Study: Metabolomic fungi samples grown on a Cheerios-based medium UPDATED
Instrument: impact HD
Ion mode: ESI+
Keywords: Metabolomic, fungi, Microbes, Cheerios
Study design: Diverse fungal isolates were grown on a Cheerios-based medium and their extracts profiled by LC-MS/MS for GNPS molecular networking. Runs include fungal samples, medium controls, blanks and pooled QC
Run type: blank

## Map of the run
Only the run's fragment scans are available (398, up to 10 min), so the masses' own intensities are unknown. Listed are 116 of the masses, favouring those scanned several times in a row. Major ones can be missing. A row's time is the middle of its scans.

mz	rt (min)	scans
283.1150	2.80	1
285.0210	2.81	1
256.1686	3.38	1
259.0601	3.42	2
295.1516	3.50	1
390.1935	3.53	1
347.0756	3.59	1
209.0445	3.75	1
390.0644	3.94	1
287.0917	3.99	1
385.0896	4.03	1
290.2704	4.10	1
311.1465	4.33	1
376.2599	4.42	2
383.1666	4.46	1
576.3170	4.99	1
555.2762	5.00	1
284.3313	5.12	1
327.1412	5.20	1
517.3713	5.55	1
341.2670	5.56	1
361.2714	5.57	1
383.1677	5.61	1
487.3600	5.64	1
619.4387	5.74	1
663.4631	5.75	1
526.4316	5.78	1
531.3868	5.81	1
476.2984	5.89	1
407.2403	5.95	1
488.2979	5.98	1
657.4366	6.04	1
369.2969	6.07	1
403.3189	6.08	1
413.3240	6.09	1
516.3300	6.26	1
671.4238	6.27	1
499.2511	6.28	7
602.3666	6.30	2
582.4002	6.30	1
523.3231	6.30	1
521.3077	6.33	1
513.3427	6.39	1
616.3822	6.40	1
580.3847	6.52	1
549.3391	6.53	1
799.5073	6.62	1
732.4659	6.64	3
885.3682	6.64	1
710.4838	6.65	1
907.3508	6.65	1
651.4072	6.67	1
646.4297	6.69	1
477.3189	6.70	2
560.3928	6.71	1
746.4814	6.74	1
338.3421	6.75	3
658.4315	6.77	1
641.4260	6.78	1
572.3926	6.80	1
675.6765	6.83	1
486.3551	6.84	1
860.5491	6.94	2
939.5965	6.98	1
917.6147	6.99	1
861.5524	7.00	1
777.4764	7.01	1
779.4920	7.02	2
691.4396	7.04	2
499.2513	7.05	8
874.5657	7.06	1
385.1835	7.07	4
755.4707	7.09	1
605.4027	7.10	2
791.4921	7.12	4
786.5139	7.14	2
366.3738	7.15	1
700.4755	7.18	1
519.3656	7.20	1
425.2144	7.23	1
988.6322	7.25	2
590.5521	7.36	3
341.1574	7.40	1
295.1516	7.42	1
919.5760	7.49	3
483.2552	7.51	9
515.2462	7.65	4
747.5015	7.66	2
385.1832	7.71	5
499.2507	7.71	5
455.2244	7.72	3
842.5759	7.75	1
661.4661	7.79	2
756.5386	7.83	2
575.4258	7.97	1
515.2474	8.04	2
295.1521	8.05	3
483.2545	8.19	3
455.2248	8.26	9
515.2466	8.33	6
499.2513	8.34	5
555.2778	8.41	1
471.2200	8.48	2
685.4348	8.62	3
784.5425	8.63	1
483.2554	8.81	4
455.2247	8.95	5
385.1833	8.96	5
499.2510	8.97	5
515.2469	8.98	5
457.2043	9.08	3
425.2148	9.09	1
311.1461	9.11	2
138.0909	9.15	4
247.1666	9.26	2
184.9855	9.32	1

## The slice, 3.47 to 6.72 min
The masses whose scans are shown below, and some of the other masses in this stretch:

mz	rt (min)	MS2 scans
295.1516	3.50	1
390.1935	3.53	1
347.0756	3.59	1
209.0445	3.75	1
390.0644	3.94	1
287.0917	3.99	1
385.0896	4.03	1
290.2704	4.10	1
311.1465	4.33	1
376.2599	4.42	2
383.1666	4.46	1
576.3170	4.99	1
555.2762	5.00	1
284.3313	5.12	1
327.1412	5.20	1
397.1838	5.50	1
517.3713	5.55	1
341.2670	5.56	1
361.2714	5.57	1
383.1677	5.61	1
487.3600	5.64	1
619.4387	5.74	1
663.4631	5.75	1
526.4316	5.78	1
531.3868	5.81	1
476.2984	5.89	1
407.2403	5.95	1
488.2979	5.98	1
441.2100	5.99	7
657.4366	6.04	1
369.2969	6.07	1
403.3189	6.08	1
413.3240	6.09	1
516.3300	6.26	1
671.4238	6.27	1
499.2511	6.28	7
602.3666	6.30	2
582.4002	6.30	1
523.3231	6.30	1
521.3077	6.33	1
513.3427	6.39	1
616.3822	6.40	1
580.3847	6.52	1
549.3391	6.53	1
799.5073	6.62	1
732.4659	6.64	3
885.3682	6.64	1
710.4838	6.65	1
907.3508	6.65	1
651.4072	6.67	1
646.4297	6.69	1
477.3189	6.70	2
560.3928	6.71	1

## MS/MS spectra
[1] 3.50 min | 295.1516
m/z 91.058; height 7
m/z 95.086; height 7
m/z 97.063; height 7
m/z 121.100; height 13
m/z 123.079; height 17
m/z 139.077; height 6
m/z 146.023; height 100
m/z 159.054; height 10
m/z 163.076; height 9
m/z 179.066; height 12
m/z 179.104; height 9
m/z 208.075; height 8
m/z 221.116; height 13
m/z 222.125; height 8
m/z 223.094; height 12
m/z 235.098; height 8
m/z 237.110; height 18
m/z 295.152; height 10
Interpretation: Tentative composition C16H23O5+. This scan alone may not settle the call. Much of the strong signal is not assigned to this ion.

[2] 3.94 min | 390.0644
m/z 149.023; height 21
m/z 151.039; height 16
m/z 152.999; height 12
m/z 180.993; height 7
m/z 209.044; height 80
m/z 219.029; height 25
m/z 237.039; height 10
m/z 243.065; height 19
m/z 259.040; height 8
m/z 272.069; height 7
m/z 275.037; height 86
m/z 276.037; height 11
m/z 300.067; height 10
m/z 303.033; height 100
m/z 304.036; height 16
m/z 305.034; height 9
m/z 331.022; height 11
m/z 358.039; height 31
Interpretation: Likely formula C18H15NO7S ([M+H]+, ion C18H16NO7S+).
Peak formulas, by exact mass: 358.039 = C17H12NO6S+ (CH4O lost) | 303.033 = C15H11O5S+ (C3H5NO2 lost) | 300.067 = C16H14NO3S+ (C2H2O4 lost) | 275.037 = C14H11O4S+ (C4H5NO3 lost) | 259.040 = C14H11O3S+ (C4H5NO4 lost) | 243.065 = C14H11O4+ (C4H5NO3S lost) | 237.039 = C11H9O6+ (C7H7NOS lost) | 219.029 = C11H7O5+ (C7H9NO2S lost) | 209.044 = C10H9O5+ (C8H7NO2S lost) | 152.999 = C7H5O2S+ | 151.039 = C8H7O3+ | 149.023 = C8H5O3+

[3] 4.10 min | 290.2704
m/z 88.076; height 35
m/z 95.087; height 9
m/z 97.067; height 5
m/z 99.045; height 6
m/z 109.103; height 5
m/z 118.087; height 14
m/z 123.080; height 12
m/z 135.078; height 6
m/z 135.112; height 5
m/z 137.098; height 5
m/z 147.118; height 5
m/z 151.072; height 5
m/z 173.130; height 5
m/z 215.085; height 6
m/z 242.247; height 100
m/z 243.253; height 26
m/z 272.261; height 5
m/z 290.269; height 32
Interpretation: Tentative composition C16H36NO3+. This scan alone may not settle the call.
Peak formulas, by exact mass: 290.269 = C16H36NO3+ precursor | 242.247 = C15H32NO+ (CH4O2 lost) | 123.080 = C8H11O+ | 118.087 = C5H12NO2+ (C11H24O lost) | 99.045 = C5H7O2+ | 88.076 = C4H10NO+
Structure candidates, most likely first: 16-hydroxypalmitic acid, O=C(O)CCCCCCCCCCCCCCCO as [M+NH4]+, p=0.13 | N,N-bis(2-hydroxyethyl)dodecan-1-amine oxide, CCCCCCCCCCCC[N+]([O-])(CCO)CCO as [M+H]+, p=0.03 | not listed, p=0.84

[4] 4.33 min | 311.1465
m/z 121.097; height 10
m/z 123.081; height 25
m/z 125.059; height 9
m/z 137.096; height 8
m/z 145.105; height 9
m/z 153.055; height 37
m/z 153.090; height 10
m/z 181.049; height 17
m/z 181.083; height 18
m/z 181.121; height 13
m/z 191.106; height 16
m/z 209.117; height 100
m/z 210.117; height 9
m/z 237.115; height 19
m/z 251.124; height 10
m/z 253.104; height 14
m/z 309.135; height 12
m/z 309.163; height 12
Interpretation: Tentative composition C14H24NaO6+.
Peak formulas, by exact mass: 253.104 = C11H18NaO5+ (C3H6O lost) | 251.124 = C12H20NaO4+ (C2H4O2 lost) | 209.117 = C12H17O3+ | 191.106 = C12H15O2+ | 153.090 = C9H13O2+ (C5H11NaO4 lost) | 153.055 = C8H9O3+ | 137.096 = C9H13O+ (C5H11NaO5 lost) | 125.059 = C7H9O2+ (C7H15NaO4 lost) | 123.081 = C8H11O+ (C6H13NaO5 lost)

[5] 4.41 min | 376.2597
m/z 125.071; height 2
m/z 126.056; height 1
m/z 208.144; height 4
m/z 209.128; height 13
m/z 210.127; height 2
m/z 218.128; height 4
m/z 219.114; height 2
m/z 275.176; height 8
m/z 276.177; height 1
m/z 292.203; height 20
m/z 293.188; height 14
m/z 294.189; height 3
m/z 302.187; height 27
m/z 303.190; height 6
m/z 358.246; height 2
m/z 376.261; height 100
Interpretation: [M+H]+ of C21H33N3O3, probably CC(C)(C)C(=O)Nc1cc(NC(=O)C(C)(C)C)cc(NC(=O)C(C)(C)C)c1.
Peak formulas, by exact mass: 376.261 = C21H34N3O3+ precursor | 358.246 = C21H32N3O2+ (H2O lost) | 302.187 = C17H24N3O2+ (C4H10O lost) | 275.176 = C16H23N2O2+ (C5H11NO lost) | 218.128 = C12H16N3O+ (C9H18O2 lost) | 209.128 = C11H17N2O2+ (C10H17NO lost) | 208.144 = C11H18N3O+ (C10H16O2 lost) | 125.071 = C6H9N2O+
Structure candidates for C21H33N3O3 [M+H]+, most likely first: CC(C)(C)C(=O)Nc1cc(NC(=O)C(C)(C)C)cc(NC(=O)C(C)(C)C)c1, p=0.70 | not listed, p=0.30

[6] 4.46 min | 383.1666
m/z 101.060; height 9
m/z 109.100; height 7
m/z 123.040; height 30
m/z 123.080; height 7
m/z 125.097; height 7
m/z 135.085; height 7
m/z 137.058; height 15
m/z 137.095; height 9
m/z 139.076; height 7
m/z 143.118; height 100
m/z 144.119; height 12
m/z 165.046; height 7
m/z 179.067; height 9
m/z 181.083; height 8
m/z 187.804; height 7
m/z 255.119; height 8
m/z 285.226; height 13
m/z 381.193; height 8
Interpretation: Small ions: 101.060 C5H9O2+.

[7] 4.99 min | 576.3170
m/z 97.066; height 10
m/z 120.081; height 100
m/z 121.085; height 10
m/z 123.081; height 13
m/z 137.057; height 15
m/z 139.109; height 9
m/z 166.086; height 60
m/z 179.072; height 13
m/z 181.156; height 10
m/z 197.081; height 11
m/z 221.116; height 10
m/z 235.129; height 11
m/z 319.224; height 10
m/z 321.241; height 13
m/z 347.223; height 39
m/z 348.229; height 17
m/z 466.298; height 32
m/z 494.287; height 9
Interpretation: [M+H]+ of C31H45NO9, probably Viridiofungin B, CCCCCCCC(=O)CCCCCCC=CC(C(=O)NC(Cc1ccccc1)C(=O)O)C(O)(CC(=O)O)C(=O)O.
Peak formulas, by exact mass: 494.287 = C30H40NO5+ | 347.223 = C21H31O4+ | 321.241 = C20H33O3+ | 319.224 = C20H31O3+ | 221.116 = C13H17O3+ | 166.086 = C9H12NO2+ | 123.081 = C8H11O+ | 120.081 = C8H10N+ phenylalanine immonium
Structure candidates for C31H45NO9 [M+H]+, most likely first: Viridiofungin B, CCCCCCCC(=O)CCCCCCC=CC(C(=O)NC(Cc1ccccc1)C(=O)O)C(O)(CC(=O)O)C(=O)O, p=0.70 | not listed, p=0.30

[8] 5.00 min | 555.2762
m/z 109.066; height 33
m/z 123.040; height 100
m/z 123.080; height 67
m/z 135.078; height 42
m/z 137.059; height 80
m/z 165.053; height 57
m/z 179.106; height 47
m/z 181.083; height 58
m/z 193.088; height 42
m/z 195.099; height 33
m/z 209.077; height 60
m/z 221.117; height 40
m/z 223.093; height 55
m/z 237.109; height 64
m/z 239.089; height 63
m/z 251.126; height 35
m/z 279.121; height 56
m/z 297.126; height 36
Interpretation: Small ions: 109.066 C7H9O+.

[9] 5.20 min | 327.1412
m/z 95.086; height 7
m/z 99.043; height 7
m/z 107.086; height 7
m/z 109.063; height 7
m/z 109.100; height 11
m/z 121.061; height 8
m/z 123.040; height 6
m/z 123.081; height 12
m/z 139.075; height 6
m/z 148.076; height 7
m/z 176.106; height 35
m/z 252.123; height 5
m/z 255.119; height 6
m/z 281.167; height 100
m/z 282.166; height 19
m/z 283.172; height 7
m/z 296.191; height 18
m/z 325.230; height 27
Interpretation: Small ions: 107.086 C8H11+, 95.086 C7H11+.

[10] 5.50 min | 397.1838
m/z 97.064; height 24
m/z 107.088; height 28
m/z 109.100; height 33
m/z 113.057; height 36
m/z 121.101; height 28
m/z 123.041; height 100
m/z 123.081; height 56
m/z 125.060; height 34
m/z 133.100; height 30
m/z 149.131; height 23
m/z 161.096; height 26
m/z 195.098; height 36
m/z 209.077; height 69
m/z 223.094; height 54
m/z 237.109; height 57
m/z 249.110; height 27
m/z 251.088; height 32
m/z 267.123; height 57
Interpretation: Tentative composition C18H30NaO8+. The call may need more than this one scan.
Peak formulas, by exact mass: 267.123 = C14H19O5+ | 251.088 = C11H16NaO5+ (C7H14O3 lost) | 249.110 = C12H18NaO4+ (C6H12O4 lost) | 223.094 = C10H16NaO4+ (C8H14O4 lost) | 161.096 = C11H13O+ | 149.131 = C11H17+ | 133.100 = C10H13+ | 125.060 = C7H9O2+ | 123.081 = C8H11O+ | 121.101 = C9H13+ | 113.057 = C4H10NaO2+ | 109.100 = C8H13+ | 97.064 = C6H9O+

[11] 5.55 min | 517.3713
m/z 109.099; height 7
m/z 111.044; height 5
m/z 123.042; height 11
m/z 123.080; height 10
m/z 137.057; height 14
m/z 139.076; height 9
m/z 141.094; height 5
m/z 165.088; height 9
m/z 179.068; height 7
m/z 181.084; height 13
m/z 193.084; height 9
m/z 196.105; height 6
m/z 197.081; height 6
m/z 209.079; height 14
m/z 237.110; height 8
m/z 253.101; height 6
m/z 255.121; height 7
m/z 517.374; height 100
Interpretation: Tentative composition C26H54NaO8+. This ion alone may not settle the call.
Peak formulas, by exact mass: 517.374 = C26H54NaO8+ precursor | 139.076 = C8H11O2+ | 123.080 = C8H11O+ | 111.044 = C6H7O2+

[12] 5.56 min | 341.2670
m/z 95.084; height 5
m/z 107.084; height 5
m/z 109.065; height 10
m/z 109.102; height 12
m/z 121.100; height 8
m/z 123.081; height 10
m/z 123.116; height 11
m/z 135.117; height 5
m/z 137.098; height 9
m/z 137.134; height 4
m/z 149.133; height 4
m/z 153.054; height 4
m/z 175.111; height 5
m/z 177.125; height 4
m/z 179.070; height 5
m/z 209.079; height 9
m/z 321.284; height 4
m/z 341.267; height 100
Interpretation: Tentative composition C20H37O4+.
Peak formulas, by exact mass: 341.267 = C20H37O4+ precursor | 175.111 = C12H15O+ | 153.054 = C8H9O3+ | 135.117 = C10H15+ | 123.116 = C9H15+ | 123.081 = C8H11O+ | 121.100 = C9H13+ | 109.102 = C8H13+ | 109.065 = C7H9O+ | 107.084 = C8H11+ | 95.084 = C7H11+

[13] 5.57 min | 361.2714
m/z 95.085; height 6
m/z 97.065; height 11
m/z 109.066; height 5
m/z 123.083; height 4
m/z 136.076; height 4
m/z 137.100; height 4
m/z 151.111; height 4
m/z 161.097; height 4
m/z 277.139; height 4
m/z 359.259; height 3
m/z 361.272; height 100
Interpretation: Likely formula C21H38O3 ([M+Na]+, ion C21H38NaO3+). This ion alone may not settle the call.
Peak formulas, by exact mass: 361.272 = C21H38NaO3+ precursor | 161.097 = C11H13O+ | 151.111 = C10H15O+ | 97.065 = C6H9O+ | 95.085 = C7H11+

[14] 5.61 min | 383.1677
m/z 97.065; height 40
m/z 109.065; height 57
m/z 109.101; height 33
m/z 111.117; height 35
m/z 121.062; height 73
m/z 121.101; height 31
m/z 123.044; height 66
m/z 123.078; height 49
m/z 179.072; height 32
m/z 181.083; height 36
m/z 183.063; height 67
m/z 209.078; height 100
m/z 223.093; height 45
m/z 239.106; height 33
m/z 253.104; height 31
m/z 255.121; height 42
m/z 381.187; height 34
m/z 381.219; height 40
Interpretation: Tentative composition C17H28NaO8+. This scan alone may not settle the call.
Peak formulas, by exact mass: 253.104 = C11H18NaO5+ (C6H10O3 lost) | 239.106 = C16H15O2+ | 223.093 = C10H16NaO4+ (C7H12O4 lost) | 183.063 = C7H12NaO4+ | 123.078 = C6H12NaO+ | 121.101 = C9H13+ | 121.062 = C6H10NaO+ | 111.117 = C8H15+ | 109.101 = C8H13+ | 109.065 = C7H9O+ | 97.065 = C6H9O+

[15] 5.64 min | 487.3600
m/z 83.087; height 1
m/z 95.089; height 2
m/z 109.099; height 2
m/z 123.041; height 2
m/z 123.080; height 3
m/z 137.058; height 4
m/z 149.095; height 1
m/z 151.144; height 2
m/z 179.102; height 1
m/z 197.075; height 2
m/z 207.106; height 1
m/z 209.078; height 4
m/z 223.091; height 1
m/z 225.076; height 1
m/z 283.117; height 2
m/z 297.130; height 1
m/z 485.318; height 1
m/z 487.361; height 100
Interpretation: Not annotated.

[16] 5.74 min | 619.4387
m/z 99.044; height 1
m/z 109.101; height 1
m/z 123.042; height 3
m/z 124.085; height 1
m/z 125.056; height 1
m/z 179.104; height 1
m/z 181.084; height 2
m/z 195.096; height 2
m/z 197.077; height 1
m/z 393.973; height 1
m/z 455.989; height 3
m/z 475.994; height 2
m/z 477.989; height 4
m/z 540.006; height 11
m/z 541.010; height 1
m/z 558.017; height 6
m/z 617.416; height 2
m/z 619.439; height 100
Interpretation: Small ions: 109.101 C8H13+.

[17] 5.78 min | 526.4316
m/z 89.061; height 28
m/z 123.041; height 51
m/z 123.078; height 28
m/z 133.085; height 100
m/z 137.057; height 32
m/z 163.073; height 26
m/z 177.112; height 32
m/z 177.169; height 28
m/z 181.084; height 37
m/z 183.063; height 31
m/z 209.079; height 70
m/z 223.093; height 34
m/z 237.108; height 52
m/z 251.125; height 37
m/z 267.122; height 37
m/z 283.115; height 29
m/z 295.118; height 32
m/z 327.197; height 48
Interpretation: Tentative composition C27H60NO8+. The call may need more than this one scan.

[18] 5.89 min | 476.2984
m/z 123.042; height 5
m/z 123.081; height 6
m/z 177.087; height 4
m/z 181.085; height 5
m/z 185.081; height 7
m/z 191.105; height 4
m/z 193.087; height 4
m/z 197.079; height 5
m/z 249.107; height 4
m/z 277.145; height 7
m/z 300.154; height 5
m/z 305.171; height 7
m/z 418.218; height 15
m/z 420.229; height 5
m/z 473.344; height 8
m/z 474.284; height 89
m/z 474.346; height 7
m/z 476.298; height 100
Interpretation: Tentative composition C25H43NNaO6+.

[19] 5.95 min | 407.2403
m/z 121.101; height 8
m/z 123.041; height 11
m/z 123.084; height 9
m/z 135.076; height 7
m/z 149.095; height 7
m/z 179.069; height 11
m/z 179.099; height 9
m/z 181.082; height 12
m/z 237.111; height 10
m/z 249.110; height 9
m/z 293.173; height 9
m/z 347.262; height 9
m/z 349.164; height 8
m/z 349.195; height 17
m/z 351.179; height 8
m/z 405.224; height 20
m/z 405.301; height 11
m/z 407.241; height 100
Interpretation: Tentative composition C21H36NaO6+. This scan alone may not settle the call.
Peak formulas, by exact mass: 407.241 = C21H36NaO6+ precursor | 351.179 = C17H28NaO6+ (C4H8 lost) | 349.195 = C18H30NaO5+ (C3H6O lost) | 349.164 = C17H26NaO6+ (C4H10 lost) | 249.110 = C12H18NaO4+ (C9H18O2 lost) | 149.095 = C10H13O+ | 121.101 = C9H13+

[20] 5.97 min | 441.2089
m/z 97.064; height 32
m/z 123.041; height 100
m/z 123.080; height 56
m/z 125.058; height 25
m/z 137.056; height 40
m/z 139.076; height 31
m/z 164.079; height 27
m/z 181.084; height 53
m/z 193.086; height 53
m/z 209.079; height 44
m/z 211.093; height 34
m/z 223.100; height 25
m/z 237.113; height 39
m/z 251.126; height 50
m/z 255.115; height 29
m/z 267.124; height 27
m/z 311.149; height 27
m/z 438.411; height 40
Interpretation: Tentative composition C22H33O9+. This scan alone may not settle the call. Much of the strong signal is not assigned to this ion.

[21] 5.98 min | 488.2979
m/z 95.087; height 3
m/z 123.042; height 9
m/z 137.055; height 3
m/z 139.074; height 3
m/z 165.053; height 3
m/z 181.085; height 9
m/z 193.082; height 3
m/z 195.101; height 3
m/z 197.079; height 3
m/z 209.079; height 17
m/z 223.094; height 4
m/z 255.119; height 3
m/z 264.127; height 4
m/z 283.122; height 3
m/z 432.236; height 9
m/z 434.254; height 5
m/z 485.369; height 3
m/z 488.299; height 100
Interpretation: Tentative composition C26H43NNaO6+. This scan alone may not settle the call.
Peak formulas, by exact mass: 488.299 = C26H43NNaO6+ precursor | 432.236 = C22H35NNaO6+ (C4H8 lost) | 223.094 = C10H16NaO4+ | 165.053 = C9H9O3+ | 139.074 = C8H11O2+

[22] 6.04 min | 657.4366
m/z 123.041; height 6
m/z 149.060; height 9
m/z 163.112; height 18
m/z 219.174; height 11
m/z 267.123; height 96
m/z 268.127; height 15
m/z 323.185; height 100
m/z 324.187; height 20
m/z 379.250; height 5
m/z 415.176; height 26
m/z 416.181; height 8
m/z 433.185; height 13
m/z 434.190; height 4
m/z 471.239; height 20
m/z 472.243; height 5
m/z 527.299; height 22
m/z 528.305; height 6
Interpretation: Tentatively CC(C)(C)c1cc(CCC(=O)OCC(CO)(CO)COC(=O)CCc2cc(C(C)(C)C)c(O)c(C(C)(C)C)c2)cc(C(C)(C)C)c1O (C39H60O8, [M+H]+).
Peak formulas, by exact mass: 527.299 = C31H43O7+ (C8H18O lost) | 471.239 = C27H35O7+ (C12H26O lost) | 433.185 = C23H29O8+ | 415.176 = C23H27O7+ | 379.250 = C22H35O5+ | 323.185 = C18H27O5+ | 267.123 = C14H19O5+ | 219.174 = C15H23O+ | 163.112 = C11H15O+ | 149.060 = C9H9O2+
Structure candidates for C39H60O8 [M+H]+, most likely first: CC(C)(C)c1cc(CCC(=O)OCC(CO)(CO)COC(=O)CCc2cc(C(C)(C)C)c(O)c(C(C)(C)C)c2)cc(C(C)(C)C)c1O, p=0.64 | CC(C)(C)c1cc(CCC(=O)OCC(C)(COC(=O)CCc2cc(C(C)(C)C)c(O)c(C(C)(C)C)c2)C(O)O)cc(C(C)(C)C)c1O, p=0.07 | not listed, p=0.29

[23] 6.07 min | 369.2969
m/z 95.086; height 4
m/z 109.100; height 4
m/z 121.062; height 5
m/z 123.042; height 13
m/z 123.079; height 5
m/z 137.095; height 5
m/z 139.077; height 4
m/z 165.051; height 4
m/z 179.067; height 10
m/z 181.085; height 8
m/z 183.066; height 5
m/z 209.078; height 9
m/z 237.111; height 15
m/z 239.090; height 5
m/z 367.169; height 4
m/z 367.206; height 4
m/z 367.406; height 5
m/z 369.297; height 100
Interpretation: Small ions: 95.086 C7H11+.

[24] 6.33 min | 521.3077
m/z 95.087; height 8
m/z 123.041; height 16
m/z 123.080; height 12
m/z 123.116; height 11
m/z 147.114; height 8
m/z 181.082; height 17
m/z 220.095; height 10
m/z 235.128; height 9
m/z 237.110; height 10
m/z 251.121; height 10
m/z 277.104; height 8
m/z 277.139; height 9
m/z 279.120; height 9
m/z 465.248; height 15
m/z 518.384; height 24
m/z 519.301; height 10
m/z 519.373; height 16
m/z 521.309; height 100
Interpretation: Likely formula C27H46O8 ([M+Na]+, ion C27H46NaO8+). This scan alone may not settle the call.
Peak formulas, by exact mass: 521.309 = C27H46NaO8+ precursor | 465.248 = C23H38NaO8+ (C4H8 lost) | 277.139 = C14H22NaO4+ | 277.104 = C13H18NaO5+ | 123.116 = C9H15+ | 123.080 = C8H11O+

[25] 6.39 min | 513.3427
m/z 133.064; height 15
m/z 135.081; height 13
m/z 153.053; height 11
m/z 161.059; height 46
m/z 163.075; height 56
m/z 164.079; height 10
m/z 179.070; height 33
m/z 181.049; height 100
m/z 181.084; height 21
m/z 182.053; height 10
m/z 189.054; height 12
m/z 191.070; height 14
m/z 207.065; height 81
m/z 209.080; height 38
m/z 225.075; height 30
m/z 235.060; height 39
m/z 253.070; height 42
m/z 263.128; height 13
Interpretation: Likely formula C28H48O8 ([M+H]+, ion C28H49O8+).
Peak formulas, by exact mass: 263.128 = C15H19O4+ | 253.070 = C12H13O6+ | 235.060 = C12H11O5+ | 225.075 = C11H13O5+ | 207.065 = C11H11O4+ | 191.070 = C11H11O3+ | 189.054 = C11H9O3+ | 181.049 = C9H9O4+ | 163.075 = C10H11O2+ | 161.059 = C10H9O2+ | 135.081 = C9H11O+ | 133.064 = C9H9O+

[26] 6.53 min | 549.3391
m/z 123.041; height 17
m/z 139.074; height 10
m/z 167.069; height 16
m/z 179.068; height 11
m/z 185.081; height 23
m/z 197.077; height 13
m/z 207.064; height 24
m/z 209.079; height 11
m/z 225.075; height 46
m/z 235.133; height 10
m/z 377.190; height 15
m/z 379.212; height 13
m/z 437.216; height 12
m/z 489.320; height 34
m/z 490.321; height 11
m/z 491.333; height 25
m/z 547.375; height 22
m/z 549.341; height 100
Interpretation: Losses from the precursor: C2H4O2 to 489.320.

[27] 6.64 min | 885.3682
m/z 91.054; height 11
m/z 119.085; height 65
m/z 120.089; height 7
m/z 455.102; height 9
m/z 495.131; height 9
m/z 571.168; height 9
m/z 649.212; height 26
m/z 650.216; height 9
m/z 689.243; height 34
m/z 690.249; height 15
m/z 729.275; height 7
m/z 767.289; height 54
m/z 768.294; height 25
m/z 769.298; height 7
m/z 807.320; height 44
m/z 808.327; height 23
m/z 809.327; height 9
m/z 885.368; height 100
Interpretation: Tentatively CC(C)(c1ccccc1)c1ccc(OP2(=O)OCC3(CO2)COP(=O)(Oc2ccc(C(C)(C)c4ccccc4)cc2C(C)(C)c2ccccc2)OC3)c(C(C)(C)c2ccccc2)c1 (C53H58O8P2, [M+H]+).
Peak formulas, by exact mass: 885.368 = C53H59O8P2+ precursor | 808.327 = C47H54O8P2+• | 807.320 = C47H53O8P2+ (C6H6 lost) | 729.275 = C41H47O8P2+ (C12H12 lost) | 571.168 = C36H28O5P+ | 119.085 = C9H11+ | 91.054 = C7H7+
Structure candidates for C53H58O8P2 [M+H]+, most likely first: CC(C)(c1ccccc1)c1ccc(OP2(=O)OCC3(CO2)COP(=O)(Oc2ccc(C(C)(C)c4ccccc4)cc2C(C)(C)c2ccccc2)OC3)c(C(C)(C)c2ccccc2)c1, p=0.55 | not listed, p=0.45

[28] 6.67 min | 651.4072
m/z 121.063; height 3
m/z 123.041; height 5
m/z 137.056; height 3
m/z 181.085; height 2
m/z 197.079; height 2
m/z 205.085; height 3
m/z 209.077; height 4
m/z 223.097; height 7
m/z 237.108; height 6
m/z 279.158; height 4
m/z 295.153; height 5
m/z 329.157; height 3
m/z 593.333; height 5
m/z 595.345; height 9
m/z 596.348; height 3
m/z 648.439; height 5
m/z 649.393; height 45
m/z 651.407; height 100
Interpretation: Candidate ion formulas, none certain: C34H60NaO10+ 0.14. Losses from the precursor: C4H8 to 595.345.

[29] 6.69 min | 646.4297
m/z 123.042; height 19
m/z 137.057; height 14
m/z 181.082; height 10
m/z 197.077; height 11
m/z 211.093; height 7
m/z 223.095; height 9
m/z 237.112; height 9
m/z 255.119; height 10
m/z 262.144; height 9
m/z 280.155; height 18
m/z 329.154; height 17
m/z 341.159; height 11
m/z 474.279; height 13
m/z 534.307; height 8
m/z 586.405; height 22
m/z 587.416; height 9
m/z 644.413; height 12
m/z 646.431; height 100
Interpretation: Candidate ion formulas, none certain: C35H61NNaO8+ 0.12. Losses from the precursor: C2H4O2 to 586.405.

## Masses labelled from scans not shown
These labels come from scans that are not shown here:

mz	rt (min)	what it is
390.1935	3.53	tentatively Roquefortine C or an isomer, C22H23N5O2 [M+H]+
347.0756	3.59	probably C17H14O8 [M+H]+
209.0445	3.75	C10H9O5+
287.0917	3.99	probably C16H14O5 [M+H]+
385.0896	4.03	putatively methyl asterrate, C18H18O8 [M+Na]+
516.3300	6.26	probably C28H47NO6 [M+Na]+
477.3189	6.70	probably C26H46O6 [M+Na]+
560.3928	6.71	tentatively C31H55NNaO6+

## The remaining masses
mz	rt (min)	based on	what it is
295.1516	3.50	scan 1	tentatively C16H23O5+ (the spectrum may be mixed)
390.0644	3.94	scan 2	probably C18H15NO7S [M+H]+
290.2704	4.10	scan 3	tentatively C16H36NO3+
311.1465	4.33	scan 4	tentatively C14H24NaO6+
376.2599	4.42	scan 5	likely CC(C)(C)C(=O)Nc1cc(NC(=O)C(C)(C)C)cc(NC(=O)C(C)(C)C)c1, C21H33N3O3 [M+H]+, usually a lab contaminant
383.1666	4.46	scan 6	unassigned
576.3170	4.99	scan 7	likely Viridiofungin B, C31H45NO9 [M+H]+
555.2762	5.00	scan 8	unassigned
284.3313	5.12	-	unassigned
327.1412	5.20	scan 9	unassigned
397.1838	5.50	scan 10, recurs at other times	tentatively C18H30NaO8+ (perhaps background, or a peak's tail)
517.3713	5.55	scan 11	tentatively C26H54NaO8+
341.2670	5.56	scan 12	tentatively C20H37O4+
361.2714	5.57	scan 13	probably C21H38O3 [M+Na]+
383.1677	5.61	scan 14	tentatively C17H28NaO8+
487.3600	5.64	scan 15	unassigned
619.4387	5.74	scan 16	unassigned
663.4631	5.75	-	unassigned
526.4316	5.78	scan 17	tentatively C27H60NO8+
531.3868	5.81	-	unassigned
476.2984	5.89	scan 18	tentatively C25H43NNaO6+
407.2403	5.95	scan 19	tentatively C21H36NaO6+
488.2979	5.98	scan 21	tentatively C26H43NNaO6+
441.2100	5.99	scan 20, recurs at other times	tentatively C22H33O9+ (the spectrum may be mixed) (perhaps background, or a peak's tail)
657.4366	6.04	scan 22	tentatively CC(C)(C)c1cc(CCC(=O)OCC(CO)(CO)COC(=O)CCc2cc(C(C)(C)C)c(O)c(C(C)(C)C)c2)cc(C(C)(C)C)c1O, C39H60O8 [M+H]+, usually a lab contaminant
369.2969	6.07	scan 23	unassigned
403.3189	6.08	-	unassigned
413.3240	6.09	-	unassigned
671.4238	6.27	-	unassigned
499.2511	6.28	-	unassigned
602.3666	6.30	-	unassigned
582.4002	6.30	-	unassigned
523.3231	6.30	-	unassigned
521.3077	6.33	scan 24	probably C27H46O8 [M+Na]+
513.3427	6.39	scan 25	probably C28H48O8 [M+H]+
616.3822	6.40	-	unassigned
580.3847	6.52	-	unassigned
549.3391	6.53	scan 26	unassigned
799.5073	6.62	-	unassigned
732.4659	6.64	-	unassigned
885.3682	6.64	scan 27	tentatively CC(C)(c1ccccc1)c1ccc(OP2(=O)OCC3(CO2)COP(=O)(Oc2ccc(C(C)(C)c4ccccc4)cc2C(C)(C)c2ccccc2)OC3)c(C(C)(C)c2ccccc2)c1, C53H58O8P2 [M+H]+, usually a lab contaminant
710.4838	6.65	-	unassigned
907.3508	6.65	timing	probably [M+Na]+ of the molecule that gives 885.3682 (C53H58O8P2), usually a lab contaminant
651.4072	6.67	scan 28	unassigned
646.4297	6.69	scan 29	unassigned

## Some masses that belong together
- At 6.64 min, 2 masses probably come from one molecule, tentatively CC(C)(c1ccccc1)c1ccc(OP2(=O)OCC3(CO2)COP(=O)(Oc2ccc(C(C)(C)c4ccccc4)cc2C(C)(C)c2ccccc2)OC3)c(C(C)(C)c2ccccc2)c1 (C53H58O8P2), usually a lab contaminant: 885.3682 [M+H]+ and 907.3508 [M+Na]+.